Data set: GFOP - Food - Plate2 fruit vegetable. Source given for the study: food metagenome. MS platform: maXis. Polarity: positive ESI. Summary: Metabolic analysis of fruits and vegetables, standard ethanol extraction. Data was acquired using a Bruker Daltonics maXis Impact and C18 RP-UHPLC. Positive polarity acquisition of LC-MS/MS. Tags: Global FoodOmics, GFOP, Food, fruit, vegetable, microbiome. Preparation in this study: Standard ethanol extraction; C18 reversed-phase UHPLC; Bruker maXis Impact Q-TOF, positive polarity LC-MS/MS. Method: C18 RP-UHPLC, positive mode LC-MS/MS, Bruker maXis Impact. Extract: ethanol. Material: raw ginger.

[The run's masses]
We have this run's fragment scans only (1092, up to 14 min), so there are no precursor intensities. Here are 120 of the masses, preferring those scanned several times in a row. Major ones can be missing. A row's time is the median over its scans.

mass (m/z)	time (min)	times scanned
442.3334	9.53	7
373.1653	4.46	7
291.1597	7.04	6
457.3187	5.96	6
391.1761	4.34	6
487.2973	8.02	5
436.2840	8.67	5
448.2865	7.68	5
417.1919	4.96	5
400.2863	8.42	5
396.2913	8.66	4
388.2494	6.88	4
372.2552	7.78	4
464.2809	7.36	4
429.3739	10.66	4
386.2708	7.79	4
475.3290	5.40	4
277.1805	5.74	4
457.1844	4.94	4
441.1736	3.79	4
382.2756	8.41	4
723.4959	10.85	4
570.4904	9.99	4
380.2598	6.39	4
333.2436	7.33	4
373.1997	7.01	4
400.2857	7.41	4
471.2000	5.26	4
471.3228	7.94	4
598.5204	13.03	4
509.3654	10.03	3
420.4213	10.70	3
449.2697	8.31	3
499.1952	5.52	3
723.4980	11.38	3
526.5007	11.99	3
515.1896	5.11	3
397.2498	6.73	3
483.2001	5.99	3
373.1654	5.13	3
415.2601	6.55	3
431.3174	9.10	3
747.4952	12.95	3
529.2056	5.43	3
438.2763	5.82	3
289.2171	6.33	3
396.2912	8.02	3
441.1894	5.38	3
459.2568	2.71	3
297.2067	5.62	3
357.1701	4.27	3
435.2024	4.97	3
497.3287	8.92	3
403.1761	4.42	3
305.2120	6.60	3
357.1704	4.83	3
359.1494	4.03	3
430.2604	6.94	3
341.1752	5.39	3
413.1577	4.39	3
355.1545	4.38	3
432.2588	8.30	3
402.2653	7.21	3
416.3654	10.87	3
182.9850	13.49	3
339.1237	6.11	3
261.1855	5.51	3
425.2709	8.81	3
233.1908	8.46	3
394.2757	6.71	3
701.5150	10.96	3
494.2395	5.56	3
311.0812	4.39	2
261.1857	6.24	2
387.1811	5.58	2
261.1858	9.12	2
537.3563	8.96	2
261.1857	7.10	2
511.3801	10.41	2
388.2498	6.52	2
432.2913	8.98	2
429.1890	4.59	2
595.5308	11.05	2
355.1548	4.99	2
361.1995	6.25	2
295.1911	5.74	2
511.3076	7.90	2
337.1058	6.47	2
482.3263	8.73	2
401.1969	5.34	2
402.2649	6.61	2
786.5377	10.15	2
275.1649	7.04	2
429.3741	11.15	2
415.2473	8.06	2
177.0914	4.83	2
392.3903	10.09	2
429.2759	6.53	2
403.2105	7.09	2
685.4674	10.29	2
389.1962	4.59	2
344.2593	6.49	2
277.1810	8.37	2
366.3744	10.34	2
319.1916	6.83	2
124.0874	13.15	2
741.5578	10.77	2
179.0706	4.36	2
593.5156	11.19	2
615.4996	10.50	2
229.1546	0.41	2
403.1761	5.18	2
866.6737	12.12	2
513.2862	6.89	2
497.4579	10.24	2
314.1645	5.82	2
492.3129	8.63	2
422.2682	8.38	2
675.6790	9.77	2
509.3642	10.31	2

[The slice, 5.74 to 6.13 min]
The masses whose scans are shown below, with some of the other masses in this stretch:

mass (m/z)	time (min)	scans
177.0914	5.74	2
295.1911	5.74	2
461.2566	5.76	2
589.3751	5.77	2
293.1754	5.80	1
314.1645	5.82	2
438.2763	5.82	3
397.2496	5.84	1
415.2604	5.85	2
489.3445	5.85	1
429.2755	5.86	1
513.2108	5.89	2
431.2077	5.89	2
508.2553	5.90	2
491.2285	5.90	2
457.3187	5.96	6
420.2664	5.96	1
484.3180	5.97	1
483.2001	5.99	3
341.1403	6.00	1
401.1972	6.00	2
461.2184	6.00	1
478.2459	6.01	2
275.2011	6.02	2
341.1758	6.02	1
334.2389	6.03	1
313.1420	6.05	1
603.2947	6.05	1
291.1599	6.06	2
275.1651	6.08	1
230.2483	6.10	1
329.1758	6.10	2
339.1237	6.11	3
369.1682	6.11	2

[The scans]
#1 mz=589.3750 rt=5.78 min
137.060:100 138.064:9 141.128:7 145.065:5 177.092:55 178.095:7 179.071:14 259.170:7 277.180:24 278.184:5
Likely formula C17H26O4 ([2M+H]+, ion C34H53O8+). Class: Phenols. This ion alone may not settle the call.
Peak assignments: 277.180 = C17H25O3+; 259.170 = C17H23O2+; 179.071 = C10H11O3+; 177.092 = C11H13O2+; 145.065 = C10H9O+; 141.128 = C9H17O+

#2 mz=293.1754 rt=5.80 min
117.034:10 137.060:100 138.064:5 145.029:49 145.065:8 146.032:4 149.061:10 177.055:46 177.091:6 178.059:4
[M+H]+ of C17H24O4; best candidate, uncertain: 5-hydroxy-1-(4-hydroxy-3-methoxyphenyl)dec-1-en-3-one, CCCCCC(O)CC(=O)C=Cc1ccc(O)c(OC)c1. Class: Cinnamic acids and derivatives.
Possible structures for C17H24O4 [M+H]+ (probability): 0.69 5-hydroxy-1-(4-hydroxy-3-methoxyphenyl)dec-1-en-3-one, CCCCCC(O)CC(=O)C=Cc1ccc(O)c(OC)c1; 0.31 other
Peak assignments: 177.091 = C11H13O2+ (loss of C6H12O2); 177.055 = C10H9O3+ (loss of C7H16O); 149.061 = C9H9O2+ (loss of C8H16O2); 145.065 = C10H9O+ (loss of C7H16O3); 145.029 = C9H5O2+; 117.034 = C8H5O+ (loss of C9H20O3)

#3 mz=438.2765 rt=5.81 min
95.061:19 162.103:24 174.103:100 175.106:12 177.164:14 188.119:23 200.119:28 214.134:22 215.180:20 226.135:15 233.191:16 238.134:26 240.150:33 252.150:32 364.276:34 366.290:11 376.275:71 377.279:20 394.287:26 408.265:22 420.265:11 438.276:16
Tentative composition C26H36N3O3+.
Peak assignments: 438.276 = C26H36N3O3+ precursor; 420.265 = C26H34N3O2+ (loss of H2O); 408.265 = C25H34N3O2+ (loss of CH2O); 394.287 = C25H36N3O+ (loss of CO2); 376.275 = C25H34N3+ (loss of CH2O3); 366.290 = C24H36N3+ (loss of C2O3); 364.276 = C24H34N3+ (loss of C2H2O3); 252.150 = C16H18N3+ (loss of C10H18O3); 240.150 = C15H18N3+ (loss of C11H18O3); 238.134 = C15H16N3+; 233.191 = C16H25O+; 226.135 = C14H16N3+; 215.180 = C16H23+; 214.134 = C13H16N3+; 200.119 = C12H14N3+; 188.119 = C11H14N3+; 177.164 = C13H21+; 174.103 = C10H12N3+; 162.103 = C9H12N3+; 95.061 = C5H7N2+

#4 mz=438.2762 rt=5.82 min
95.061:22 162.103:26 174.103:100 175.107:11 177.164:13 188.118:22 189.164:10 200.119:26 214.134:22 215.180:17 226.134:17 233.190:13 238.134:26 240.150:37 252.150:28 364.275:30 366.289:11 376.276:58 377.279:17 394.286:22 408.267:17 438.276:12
Tentative composition C26H36N3O3+.
Peak assignments: 438.276 = C26H36N3O3+ precursor; 408.267 = C25H34N3O2+ (loss of CH2O); 394.286 = C25H36N3O+ (loss of CO2); 376.276 = C25H34N3+ (loss of CH2O3); 364.275 = C24H34N3+ (loss of C2H2O3); 252.150 = C16H18N3+ (loss of C10H18O3); 240.150 = C15H18N3+ (loss of C11H18O3); 238.134 = C15H16N3+; 233.190 = C16H25O+; 226.134 = C14H16N3+; 215.180 = C16H23+; 214.134 = C13H16N3+; 200.119 = C12H14N3+; 189.164 = C14H21+; 188.118 = C11H14N3+; 177.164 = C13H21+; 174.103 = C10H12N3+; 162.103 = C9H12N3+; 95.061 = C5H7N2+

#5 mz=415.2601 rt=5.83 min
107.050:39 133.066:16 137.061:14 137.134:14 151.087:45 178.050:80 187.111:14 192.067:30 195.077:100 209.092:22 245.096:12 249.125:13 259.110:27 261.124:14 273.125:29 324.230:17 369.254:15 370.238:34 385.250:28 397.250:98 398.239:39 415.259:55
Likely formula C24H34N2O4 ([M+H]+, ion C24H35N2O4+).
Peak assignments: 415.259 = C24H35N2O4+ precursor; 397.250 = C24H33N2O3+ (loss of H2O); 385.250 = C23H33N2O3+ (loss of CH2O); 370.238 = C23H32NO3+ (loss of CH3NO); 369.254 = C23H33N2O2+ (loss of CH2O2); 324.230 = C19H32O4+•; 273.125 = C15H17N2O3+ (loss of C9H18O); 261.124 = C14H17N2O3+ (loss of C10H18O); 259.110 = C14H15N2O3+ (loss of C10H20O); 249.125 = C13H17N2O3+ (loss of C11H18O); 209.092 = C10H13N2O3+; 195.077 = C9H11N2O3+; 187.111 = C13H15O+; 178.050 = C9H8NO3+; 151.087 = C8H11N2O+; 137.134 = C10H17+; 107.050 = C7H7O+

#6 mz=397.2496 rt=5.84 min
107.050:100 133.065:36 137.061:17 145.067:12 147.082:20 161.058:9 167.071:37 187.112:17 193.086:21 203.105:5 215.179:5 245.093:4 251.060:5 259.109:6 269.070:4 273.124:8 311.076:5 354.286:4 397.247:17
Comes out with scan 5, and together they fit one molecule, C24H34N2O4, as [M+H]+ there and [M+H-H2O]+ here. The ion is then C24H33N2O3+.
Peak assignments: 397.247 = C24H33N2O3+ precursor; 273.124 = C15H17N2O3+ (loss of C9H16); 259.109 = C14H15N2O3+ (loss of C10H18); 245.093 = C13H13N2O3+ (loss of C11H20); 215.179 = C16H23+ (loss of C8H10N2O3); 193.086 = C11H13O3+; 187.112 = C13H15O+; 167.071 = C9H11O3+; 133.065 = C9H9O+; 107.050 = C7H7O+

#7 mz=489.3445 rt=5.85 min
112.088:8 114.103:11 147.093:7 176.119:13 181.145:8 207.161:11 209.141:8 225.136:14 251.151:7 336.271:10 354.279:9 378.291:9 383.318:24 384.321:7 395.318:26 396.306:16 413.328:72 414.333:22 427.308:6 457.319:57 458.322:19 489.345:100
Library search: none. Candidate ion formulas, none certain: C27H45N4O4+ 0.11. Precursor loses CH4O to 457.319.

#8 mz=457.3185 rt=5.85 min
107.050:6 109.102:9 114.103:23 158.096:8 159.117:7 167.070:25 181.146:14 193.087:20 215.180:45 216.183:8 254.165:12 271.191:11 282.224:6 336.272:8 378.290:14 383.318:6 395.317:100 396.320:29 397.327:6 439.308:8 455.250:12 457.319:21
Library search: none. Candidate ion formulas, none certain: C26H41N4O3+ 0.62. Top candidate: [M+H]+ of C26H40N4O3. If C26H41N4O3+: fragments: 439.308 C26H39N4O2+, 395.317 C25H39N4+, 383.318 C24H39N4+, 378.290 C25H36N3+, 271.191 C16H23N4+, 254.165 C16H20N3+, 215.180 C16H23+, 193.087 C11H13O3+, 181.146 C9H17N4+, 167.070 C9H11O3+, 159.117 C12H15+, 114.103 C5H12N3+, 109.102 C8H13+, 107.050 C7H7O+.

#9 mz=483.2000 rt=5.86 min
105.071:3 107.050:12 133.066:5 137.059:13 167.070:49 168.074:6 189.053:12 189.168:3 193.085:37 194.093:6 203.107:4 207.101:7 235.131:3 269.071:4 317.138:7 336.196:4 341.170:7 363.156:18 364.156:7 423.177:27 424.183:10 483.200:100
Likely formula C25H32O8 ([M+Na]+, ion C25H32NaO8+). Class: Diarylheptanoids.
Possible structures for C25H32O8 [M+Na]+ (probability): 0.48 COc1cc(CCC(CC(CCc2ccc(O)cc2)OC(C)=O)OC(C)=O)cc(OC)c1O; 0.52 other
Peak assignments: 483.200 = C25H32NaO8+ precursor; 423.177 = C23H28NaO6+ (loss of C2H4O2); 317.138 = C18H21O5+ (loss of C7H11NaO3); 235.131 = C12H20NaO3+; 203.107 = C13H15O2+; 194.093 = C11H14O3+•; 189.053 = C9H10NaO3+; 167.070 = C9H11O3+; 133.066 = C9H9O+; 107.050 = C7H7O+

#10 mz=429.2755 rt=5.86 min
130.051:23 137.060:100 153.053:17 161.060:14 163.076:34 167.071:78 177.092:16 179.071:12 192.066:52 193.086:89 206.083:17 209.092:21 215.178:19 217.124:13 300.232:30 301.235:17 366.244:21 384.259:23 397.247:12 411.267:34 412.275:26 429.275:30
Tentative composition C25H37N2O4+.
Peak assignments: 429.275 = C25H37N2O4+ precursor; 411.267 = C25H35N2O3+ (loss of H2O); 366.244 = C24H32NO2+ (loss of CH5NO2); 209.092 = C10H13N2O3+; 206.083 = C11H12NO3+; 193.086 = C11H13O3+; 192.066 = C10H10NO3+; 179.071 = C10H11O3+; 177.092 = C11H13O2+; 167.071 = C9H11O3+; 163.076 = C10H11O2+; 161.060 = C10H9O2+; 130.051 = C5H8NO3+

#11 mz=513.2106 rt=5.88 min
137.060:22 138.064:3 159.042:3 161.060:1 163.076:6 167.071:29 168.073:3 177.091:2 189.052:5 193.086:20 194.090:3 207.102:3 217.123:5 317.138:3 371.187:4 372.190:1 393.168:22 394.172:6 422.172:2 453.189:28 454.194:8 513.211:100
[M+Na]+ of C26H34O9; best candidate, uncertain: COc1cc(CCC(CC(CCc2cc(OC)c(O)c(OC)c2)OC(C)=O)OC(C)=O)ccc1O. Class: Diarylheptanoids.
Possible structures for C26H34O9 [M+Na]+ (probability): 0.65 COc1cc(CCC(CC(CCc2cc(OC)c(O)c(OC)c2)OC(C)=O)OC(C)=O)ccc1O; 0.35 other
Peak assignments: 513.211 = C26H34NaO9+ precursor; 453.189 = C24H30NaO7+ (loss of C2H4O2); 393.168 = C22H26NaO5+ (loss of C4H8O4); 371.187 = C22H27O5+ (loss of C4H7NaO4); 317.138 = C16H22NaO5+ (loss of C10H12O4); 217.123 = C14H17O2+; 207.102 = C12H15O3+; 193.086 = C11H13O3+; 189.052 = C9H10NaO3+; 177.091 = C11H13O2+; 167.071 = C9H11O3+; 163.076 = C10H11O2+; 161.060 = C10H9O2+; 159.042 = C8H8NaO2+

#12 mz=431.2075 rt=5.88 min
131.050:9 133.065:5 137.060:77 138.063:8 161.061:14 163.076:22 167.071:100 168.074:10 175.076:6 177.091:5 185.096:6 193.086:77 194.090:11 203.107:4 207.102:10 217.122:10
Composition C24H31O7+; not identified further. Class: Diarylheptanoids.
Peak assignments: 217.122 = C14H17O2+; 207.102 = C12H15O3+; 203.107 = C13H15O2+; 193.086 = C11H13O3+; 185.096 = C13H13O+; 177.091 = C11H13O2+; 175.076 = C11H11O2+; 167.071 = C9H11O3+; 163.076 = C10H11O2+; 161.061 = C10H9O2+; 133.065 = C9H9O+; 131.050 = C9H7O+

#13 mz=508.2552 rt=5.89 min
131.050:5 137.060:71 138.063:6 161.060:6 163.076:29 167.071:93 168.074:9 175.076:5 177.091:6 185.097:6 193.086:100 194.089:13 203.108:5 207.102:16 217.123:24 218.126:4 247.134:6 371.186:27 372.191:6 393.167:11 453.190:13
Comes out with scan 11, and together they fit one molecule, C26H34O9, as [M+Na]+ there and [M+NH4]+ here. [M+NH4]+ of C26H34O9; best candidate, uncertain: COc1cc(CCC(CC(CCc2cc(OC)c(O)c(OC)c2)OC(C)=O)OC(C)=O)ccc1O. Class: Diarylheptanoids.
Possible structures for C26H34O9 [M+NH4]+ (probability): 0.55 COc1cc(CCC(CC(CCc2cc(OC)c(O)c(OC)c2)OC(C)=O)OC(C)=O)ccc1O; 0.45 other
Peak assignments: 371.186 = C22H27O5+ (loss of C4H11NO4); 247.134 = C15H19O3+; 217.123 = C14H17O2+; 207.102 = C12H15O3+; 203.108 = C13H15O2+; 193.086 = C11H13O3+; 185.097 = C13H13O+; 177.091 = C11H13O2+; 175.076 = C11H11O2+; 167.071 = C9H11O3+; 163.076 = C10H11O2+; 161.060 = C10H9O2+; 131.050 = C9H7O+

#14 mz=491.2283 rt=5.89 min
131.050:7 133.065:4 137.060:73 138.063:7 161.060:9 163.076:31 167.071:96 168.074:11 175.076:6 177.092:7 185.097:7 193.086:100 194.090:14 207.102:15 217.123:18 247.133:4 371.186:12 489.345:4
Comes out with scan 11, and together they fit one molecule, C26H34O9, as [M+Na]+ there and [M+H]+ here. [M+H]+ of C26H34O9; best candidate, uncertain: COc1cc(CCC(CC(CCc2cc(OC)c(O)c(OC)c2)OC(C)=O)OC(C)=O)ccc1O. Class: Diarylheptanoids.
Possible structures for C26H34O9 [M+H]+ (probability): 0.67 COc1cc(CCC(CC(CCc2cc(OC)c(O)c(OC)c2)OC(C)=O)OC(C)=O)ccc1O; 0.33 other
Peak assignments: 371.186 = C22H27O5+ (loss of C4H8O4); 247.133 = C15H19O3+; 217.123 = C14H17O2+; 207.102 = C12H15O3+; 193.086 = C11H13O3+; 185.097 = C13H13O+; 177.092 = C11H13O2+; 175.076 = C11H11O2+; 167.071 = C9H11O3+; 163.076 = C10H11O2+; 161.060 = C10H9O2+; 133.065 = C9H9O+; 131.050 = C9H7O+

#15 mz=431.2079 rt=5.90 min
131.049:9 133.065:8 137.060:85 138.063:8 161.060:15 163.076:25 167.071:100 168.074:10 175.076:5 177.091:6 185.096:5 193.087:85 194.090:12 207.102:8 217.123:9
Composition C24H31O7+; not identified further. Class: Diarylheptanoids.
Peak assignments: 217.123 = C14H17O2+; 207.102 = C12H15O3+; 193.087 = C11H13O3+; 185.096 = C13H13O+; 177.091 = C11H13O2+; 175.076 = C11H11O2+; 167.071 = C9H11O3+; 163.076 = C10H11O2+; 161.060 = C10H9O2+; 133.065 = C9H9O+; 131.049 = C9H7O+

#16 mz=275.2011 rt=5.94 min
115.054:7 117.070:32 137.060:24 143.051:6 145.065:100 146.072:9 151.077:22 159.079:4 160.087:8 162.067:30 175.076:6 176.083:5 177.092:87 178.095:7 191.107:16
Composition C18H27O2+; not identified further.
Possible structures for C18H28O3 [M+H-H2O]+ (probability): 0.10 CCCCCCCC(O)C=Cc1ccc(OC)c(OC)c1 (in silico); 0.90 other
Peak assignments: 191.107 = C12H15O2+ (loss of C6H12); 177.092 = C11H13O2+ (loss of C7H14); 175.076 = C11H11O2+ (loss of C7H16); 162.067 = C10H10O2+•; 151.077 = C9H11O2+ (loss of C9H16); 145.065 = C10H9O+ (loss of C8H18O); 117.070 = C9H9+ (loss of C9H18O2); 115.054 = C9H7+ (loss of C9H20O2)

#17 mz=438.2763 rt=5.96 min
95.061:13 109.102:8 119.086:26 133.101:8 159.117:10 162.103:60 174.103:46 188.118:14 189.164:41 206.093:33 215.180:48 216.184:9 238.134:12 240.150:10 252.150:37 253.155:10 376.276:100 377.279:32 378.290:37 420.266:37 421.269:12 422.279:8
Likely formula C26H35N3O3 ([M+H]+, ion C26H36N3O3+).
Peak assignments: 420.266 = C26H34N3O2+ (loss of H2O); 376.276 = C25H34N3+ (loss of CH2O3); 252.150 = C16H18N3+ (loss of C10H18O3); 240.150 = C15H18N3+ (loss of C11H18O3); 238.134 = C15H16N3+; 215.180 = C16H23+; 206.093 = C10H12N3O2+; 189.164 = C14H21+; 188.118 = C11H14N3+; 174.103 = C10H12N3+; 162.103 = C9H12N3+; 159.117 = C12H15+; 133.101 = C10H13+; 119.086 = C9H11+; 109.102 = C8H13+; 95.061 = C5H7N2+

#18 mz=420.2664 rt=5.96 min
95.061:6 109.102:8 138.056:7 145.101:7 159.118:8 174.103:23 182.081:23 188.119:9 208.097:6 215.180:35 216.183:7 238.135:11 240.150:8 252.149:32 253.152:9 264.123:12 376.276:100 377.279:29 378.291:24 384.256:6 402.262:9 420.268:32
Tentative composition C26H34N3O2+. This ion alone may not settle the call.
Peak assignments: 420.268 = C26H34N3O2+ precursor; 376.276 = C25H34N3+ (loss of CO2); 252.149 = C16H18N3+ (loss of C10H16O2); 240.150 = C15H18N3+ (loss of C11H16O2); 238.135 = C15H16N3+ (loss of C11H18O2); 215.180 = C16H23+; 188.119 = C11H14N3+; 174.103 = C10H12N3+; 159.118 = C12H15+; 145.101 = C11H13+; 138.056 = C7H8NO2+; 109.102 = C8H13+; 95.061 = C5H7N2+

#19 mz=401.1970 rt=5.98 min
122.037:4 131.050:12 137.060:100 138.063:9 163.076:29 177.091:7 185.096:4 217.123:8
Composition C23H29O6+; not identified further. Class: Diarylheptanoids.
Possible structures for C23H30O7 [M+H-H2O]+ (probability): 0.15 COc1cc(CCC(O)CC(CCc2ccc(O)c(OC)c2)OC(C)=O)ccc1O; 0.85 other
Peak assignments: 217.123 = C14H17O2+ (loss of C9H12O4); 185.096 = C13H13O+; 177.091 = C11H13O2+; 163.076 = C10H11O2+; 131.050 = C9H7O+

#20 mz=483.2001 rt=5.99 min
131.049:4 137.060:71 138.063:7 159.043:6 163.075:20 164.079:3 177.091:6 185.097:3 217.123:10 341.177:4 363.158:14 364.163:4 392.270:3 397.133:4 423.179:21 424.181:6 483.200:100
[M+Na]+ of C25H32O8; best candidate, uncertain: Diacetoxy-1,7-bis-(4-hydroxy-3-methoxy-phenyl)heptane, COc1cc(CCC(CC(CCc2ccc(O)c(OC)c2)OC(C)=O)OC(C)=O)ccc1O. Class: Diarylheptanoids.
Possible structures for C25H32O8 [M+Na]+ (probability): 0.66 Diacetoxy-1,7-bis-(4-hydroxy-3-methoxy-phenyl)heptane, COc1cc(CCC(CC(CCc2ccc(O)c(OC)c2)OC(C)=O)OC(C)=O)ccc1O; 0.34 other
Peak assignments: 483.200 = C25H32NaO8+ precursor; 423.179 = C23H28NaO6+ (loss of C2H4O2); 363.158 = C21H24NaO4+ (loss of C4H8O4); 341.177 = C21H25O4+ (loss of C4H7NaO4); 217.123 = C14H17O2+; 185.097 = C13H13O+; 177.091 = C11H13O2+; 163.075 = C10H11O2+; 159.043 = C8H8NaO2+; 131.049 = C9H7O+

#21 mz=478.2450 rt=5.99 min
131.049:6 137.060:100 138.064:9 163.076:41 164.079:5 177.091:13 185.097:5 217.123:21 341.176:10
Elutes with scan 20, and the two masses fit one molecule, C25H32O8, as [M+Na]+ there and [M+NH4]+ here. [M+NH4]+ of C25H32O8; best candidate, uncertain: Diacetoxy-1,7-bis-(4-hydroxy-3-methoxy-phenyl)heptane, COc1cc(CCC(CC(CCc2ccc(O)c(OC)c2)OC(C)=O)OC(C)=O)ccc1O. Class: Diarylheptanoids.
Possible structures for C25H32O8 [M+NH4]+ (probability): 0.60 Diacetoxy-1,7-bis-(4-hydroxy-3-methoxy-phenyl)heptane, COc1cc(CCC(CC(CCc2ccc(O)c(OC)c2)OC(C)=O)OC(C)=O)ccc1O; 0.40 other
Peak assignments: 341.176 = C21H25O4+ (loss of C4H11NO4); 217.123 = C14H17O2+; 185.097 = C13H13O+; 177.091 = C11H13O2+; 163.076 = C10H11O2+; 131.049 = C9H7O+

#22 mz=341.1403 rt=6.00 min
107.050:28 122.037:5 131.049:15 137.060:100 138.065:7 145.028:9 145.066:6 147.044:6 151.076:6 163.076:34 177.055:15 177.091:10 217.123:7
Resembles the [M+H-2H2O]+ spectrum of Secoisolariciresinol (COc1cc(CC(CO)C(CO)Cc2ccc(O)c(OC)c2)ccc1O, m/z 327.1591); the precursor differs by +O -H2. 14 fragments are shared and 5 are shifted. That gives C20H21O5+. The formula is firmer than the structure.
Peak assignments: 177.091 = C11H13O2+ (loss of C9H8O3); 177.055 = C10H9O3+ (loss of C10H12O2); 163.076 = C10H11O2+ (loss of C10H10O3); 151.076 = C9H11O2+ (loss of C11H10O3); 147.044 = C9H7O2+ (loss of C11H14O3); 145.066 = C10H9O+ (loss of C10H12O4); 145.028 = C9H5O2+ (loss of C11H16O3); 131.049 = C9H7O+; 107.050 = C7H7O+

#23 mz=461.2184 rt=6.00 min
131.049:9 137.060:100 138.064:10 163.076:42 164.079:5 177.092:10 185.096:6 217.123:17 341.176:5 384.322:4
Appears at about the same time as scan 20, and the two masses fit one molecule, C25H32O8, as [M+Na]+ there and [M+H]+ here. [M+H]+ of C25H32O8; best candidate, uncertain: Diacetoxy-1,7-bis-(4-hydroxy-3-methoxy-phenyl)heptane, COc1cc(CCC(CC(CCc2ccc(O)c(OC)c2)OC(C)=O)OC(C)=O)ccc1O.
Possible structures for C25H32O8 [M+H]+ (probability): 0.67 Diacetoxy-1,7-bis-(4-hydroxy-3-methoxy-phenyl)heptane, COc1cc(CCC(CC(CCc2ccc(O)c(OC)c2)OC(C)=O)OC(C)=O)ccc1O; 0.33 other
Peak assignments: 341.176 = C21H25O4+ (loss of C4H8O4); 217.123 = C14H17O2+; 185.096 = C13H13O+; 177.092 = C11H13O2+; 163.076 = C10H11O2+; 131.049 = C9H7O+

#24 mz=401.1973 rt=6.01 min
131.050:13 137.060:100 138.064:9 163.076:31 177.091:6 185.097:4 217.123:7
Composition C23H29O6+; not identified further. Class: Diarylheptanoids.
Possible structures for C23H30O7 [M+H-H2O]+ (probability): 0.15 COc1cc(CCC(O)CC(CCc2ccc(O)c(OC)c2)OC(C)=O)ccc1O; 0.85 other
Peak assignments: 217.123 = C14H17O2+ (loss of C9H12O4); 185.097 = C13H13O+; 177.091 = C11H13O2+; 163.076 = C10H11O2+; 131.050 = C9H7O+

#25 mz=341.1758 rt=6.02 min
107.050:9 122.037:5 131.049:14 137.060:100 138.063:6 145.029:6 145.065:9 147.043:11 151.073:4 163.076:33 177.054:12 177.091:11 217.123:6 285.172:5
Composition C21H25O4+; not identified further.
Possible structures (probability): 0.13 COc1cc(CCC=CC(O)CCc2ccc(O)c(OC)c2)ccc1O as [M+H-H2O]+; 0.08 Octahydrocurcumin, COc1cc(CCC(O)CC(O)CCc2ccc(O)c(OC)c2)ccc1O as [M+H-2H2O]+; 0.03 COc1cc(C=CCCCC=Cc2ccc(O)c(OC)c2)ccc1O as [M+H]+; 0.76 other
Peak assignments: 217.123 = C14H17O2+ (loss of C7H8O2); 177.091 = C11H13O2+ (loss of C10H12O2); 163.076 = C10H11O2+ (loss of C11H14O2); 147.043 = C9H7O2+ (loss of C12H18O2); 145.065 = C10H9O+ (loss of C11H16O3); 145.029 = C9H5O2+ (loss of C12H20O2); 131.049 = C9H7O+; 107.050 = C7H7O+

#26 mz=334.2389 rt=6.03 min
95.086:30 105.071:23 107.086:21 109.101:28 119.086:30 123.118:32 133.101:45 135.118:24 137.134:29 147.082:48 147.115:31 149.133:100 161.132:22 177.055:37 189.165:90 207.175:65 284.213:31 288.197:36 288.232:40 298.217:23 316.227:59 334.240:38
Likely formula C20H31NO3 ([M+H]+, ion C20H32NO3+).
Possible structures (probability): 0.11 CCCCCCCCCCNC(=O)C=Cc1ccc(O)c(OC)c1 as [M+H]+ (in silico); 0.05 C=C1CCC2C(C)(C)CCCC2(C)C1C=CC1=CC(=O)OC1O as [M+NH4]+; 0.84 other
Peak assignments: 334.240 = C20H32NO3+ precursor; 316.227 = C20H30NO2+ (loss of H2O); 298.217 = C20H28NO+ (loss of 2 H2O); 288.232 = C19H30NO+ (loss of CH2O2); 288.197 = C18H26NO2+ (loss of C2H6O); 207.175 = C14H23O+ (loss of C6H9NO2); 189.165 = C14H21+ (loss of C6H11NO3); 177.055 = C10H9O3+ (loss of C10H23N); 161.132 = C12H17+ (loss of C8H15NO3); 149.133 = C11H17+ (loss of C9H15NO3); 147.082 = C10H11O+ (loss of C10H21NO2); 135.118 = C10H15+ (loss of C10H17NO3); 133.101 = C10H13+; 123.118 = C9H15+; 119.086 = C9H11+; 109.101 = C8H13+; 107.086 = C8H11+; 105.071 = C8H9+; 95.086 = C7H11+

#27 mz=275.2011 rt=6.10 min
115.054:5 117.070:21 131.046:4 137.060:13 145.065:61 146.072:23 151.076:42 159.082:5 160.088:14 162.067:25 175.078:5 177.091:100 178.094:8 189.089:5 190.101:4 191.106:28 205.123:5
Composition C18H27O2+; not identified further.
Possible structures for C18H28O3 [M+H-H2O]+ (probability): 0.10 CCCCCCCC(O)C=Cc1ccc(OC)c(OC)c1 (in silico); 0.90 other
Peak assignments: 205.123 = C13H17O2+ (loss of C5H10); 177.091 = C11H13O2+ (loss of C7H14); 162.067 = C10H10O2+•; 160.088 = C11H12O+•; 159.082 = C11H11O+ (loss of C7H16O); 151.076 = C9H11O2+ (loss of C9H16); 145.065 = C10H9O+ (loss of C8H18O); 117.070 = C9H9+ (loss of C9H18O2); 115.054 = C9H7+ (loss of C9H20O2)

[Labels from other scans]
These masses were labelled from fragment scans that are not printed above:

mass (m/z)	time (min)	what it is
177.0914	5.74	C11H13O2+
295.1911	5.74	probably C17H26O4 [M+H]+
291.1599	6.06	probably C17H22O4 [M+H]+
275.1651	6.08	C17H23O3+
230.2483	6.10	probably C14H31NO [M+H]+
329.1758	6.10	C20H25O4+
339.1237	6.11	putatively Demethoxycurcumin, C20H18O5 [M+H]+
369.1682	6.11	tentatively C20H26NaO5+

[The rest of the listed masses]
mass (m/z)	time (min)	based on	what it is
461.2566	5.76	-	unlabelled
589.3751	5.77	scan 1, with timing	probably [2M+H]+ of the molecule that gives 295.1911 (C17H26O4)
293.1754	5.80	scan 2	tentatively 5-hydroxy-1-(4-hydroxy-3-methoxyphenyl)dec-1-en-3-one, C17H24O4 [M+H]+
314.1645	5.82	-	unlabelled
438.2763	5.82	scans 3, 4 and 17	probably C26H35N3O3 [M+H]+
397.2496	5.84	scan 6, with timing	probably [M+H-H2O]+ of the molecule that gives 415.2604 (C24H34N2O4)
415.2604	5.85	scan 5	probably C24H34N2O4 [M+H]+
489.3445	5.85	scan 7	unlabelled
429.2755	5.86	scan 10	tentatively C25H37N2O4+
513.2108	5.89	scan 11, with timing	probably [M+Na]+ of the molecule that gives 491.2285 (C26H34O9)
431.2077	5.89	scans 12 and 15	C24H31O7+
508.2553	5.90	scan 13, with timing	probably [M+NH4]+ of the molecule that gives 491.2285 (C26H34O9)
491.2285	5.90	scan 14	tentatively COc1cc(CCC(CC(CCc2cc(OC)c(O)c(OC)c2)OC(C)=O)OC(C)=O)ccc1O, C26H34O9 [M+H]+
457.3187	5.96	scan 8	unlabelled
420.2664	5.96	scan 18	tentatively C26H34N3O2+
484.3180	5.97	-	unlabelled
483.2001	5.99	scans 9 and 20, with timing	probably [M+Na]+ of the molecule that gives 461.2184 (C25H32O8)
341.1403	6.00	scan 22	C20H21O5+
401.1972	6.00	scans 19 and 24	C23H29O6+
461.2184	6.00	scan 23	tentatively Diacetoxy-1,7-bis-(4-hydroxy-3-methoxy-phenyl)heptane, C25H32O8 [M+H]+
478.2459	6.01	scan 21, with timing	probably [M+NH4]+ of the molecule that gives 461.2184 (C25H32O8)
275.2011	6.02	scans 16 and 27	C18H27O2+
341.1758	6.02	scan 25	C21H25O4+
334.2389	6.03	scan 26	probably C20H31NO3 [M+H]+
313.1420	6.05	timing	probably [M+Na]+ of the molecule that gives 291.1599 (C17H22O4)
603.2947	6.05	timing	probably [2M+Na]+ of the molecule that gives 291.1599 (C17H22O4)

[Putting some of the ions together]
- At 5.74 min, 2 masses probably come from one molecule, C17H26O4: 295.1911 [M+H]+ and 589.3751 [2M+H]+.
- At 5.85 min, 2 masses probably come from one molecule, C24H34N2O4: 415.2604 [M+H]+ and 397.2496 [M+H-H2O]+.
- At 5.90 min, 3 masses probably come from one molecule, tentatively COc1cc(CCC(CC(CCc2cc(OC)c(O)c(OC)c2)OC(C)=O)OC(C)=O)ccc1O (C26H34O9): 491.2285 [M+H]+, 513.2108 [M+Na]+ and 508.2553 [M+NH4]+.
- At 6.00 min, 3 masses probably come from one molecule, tentatively Diacetoxy-1,7-bis-(4-hydroxy-3-methoxy-phenyl)heptane (C25H32O8): 461.2184 [M+H]+, 483.2001 [M+Na]+ and 478.2459 [M+NH4]+.
- At 6.06 min, 3 masses probably come from one molecule, C17H22O4: 291.1599 [M+H]+, 313.1420 [M+Na]+ and 603.2947 [2M+Na]+.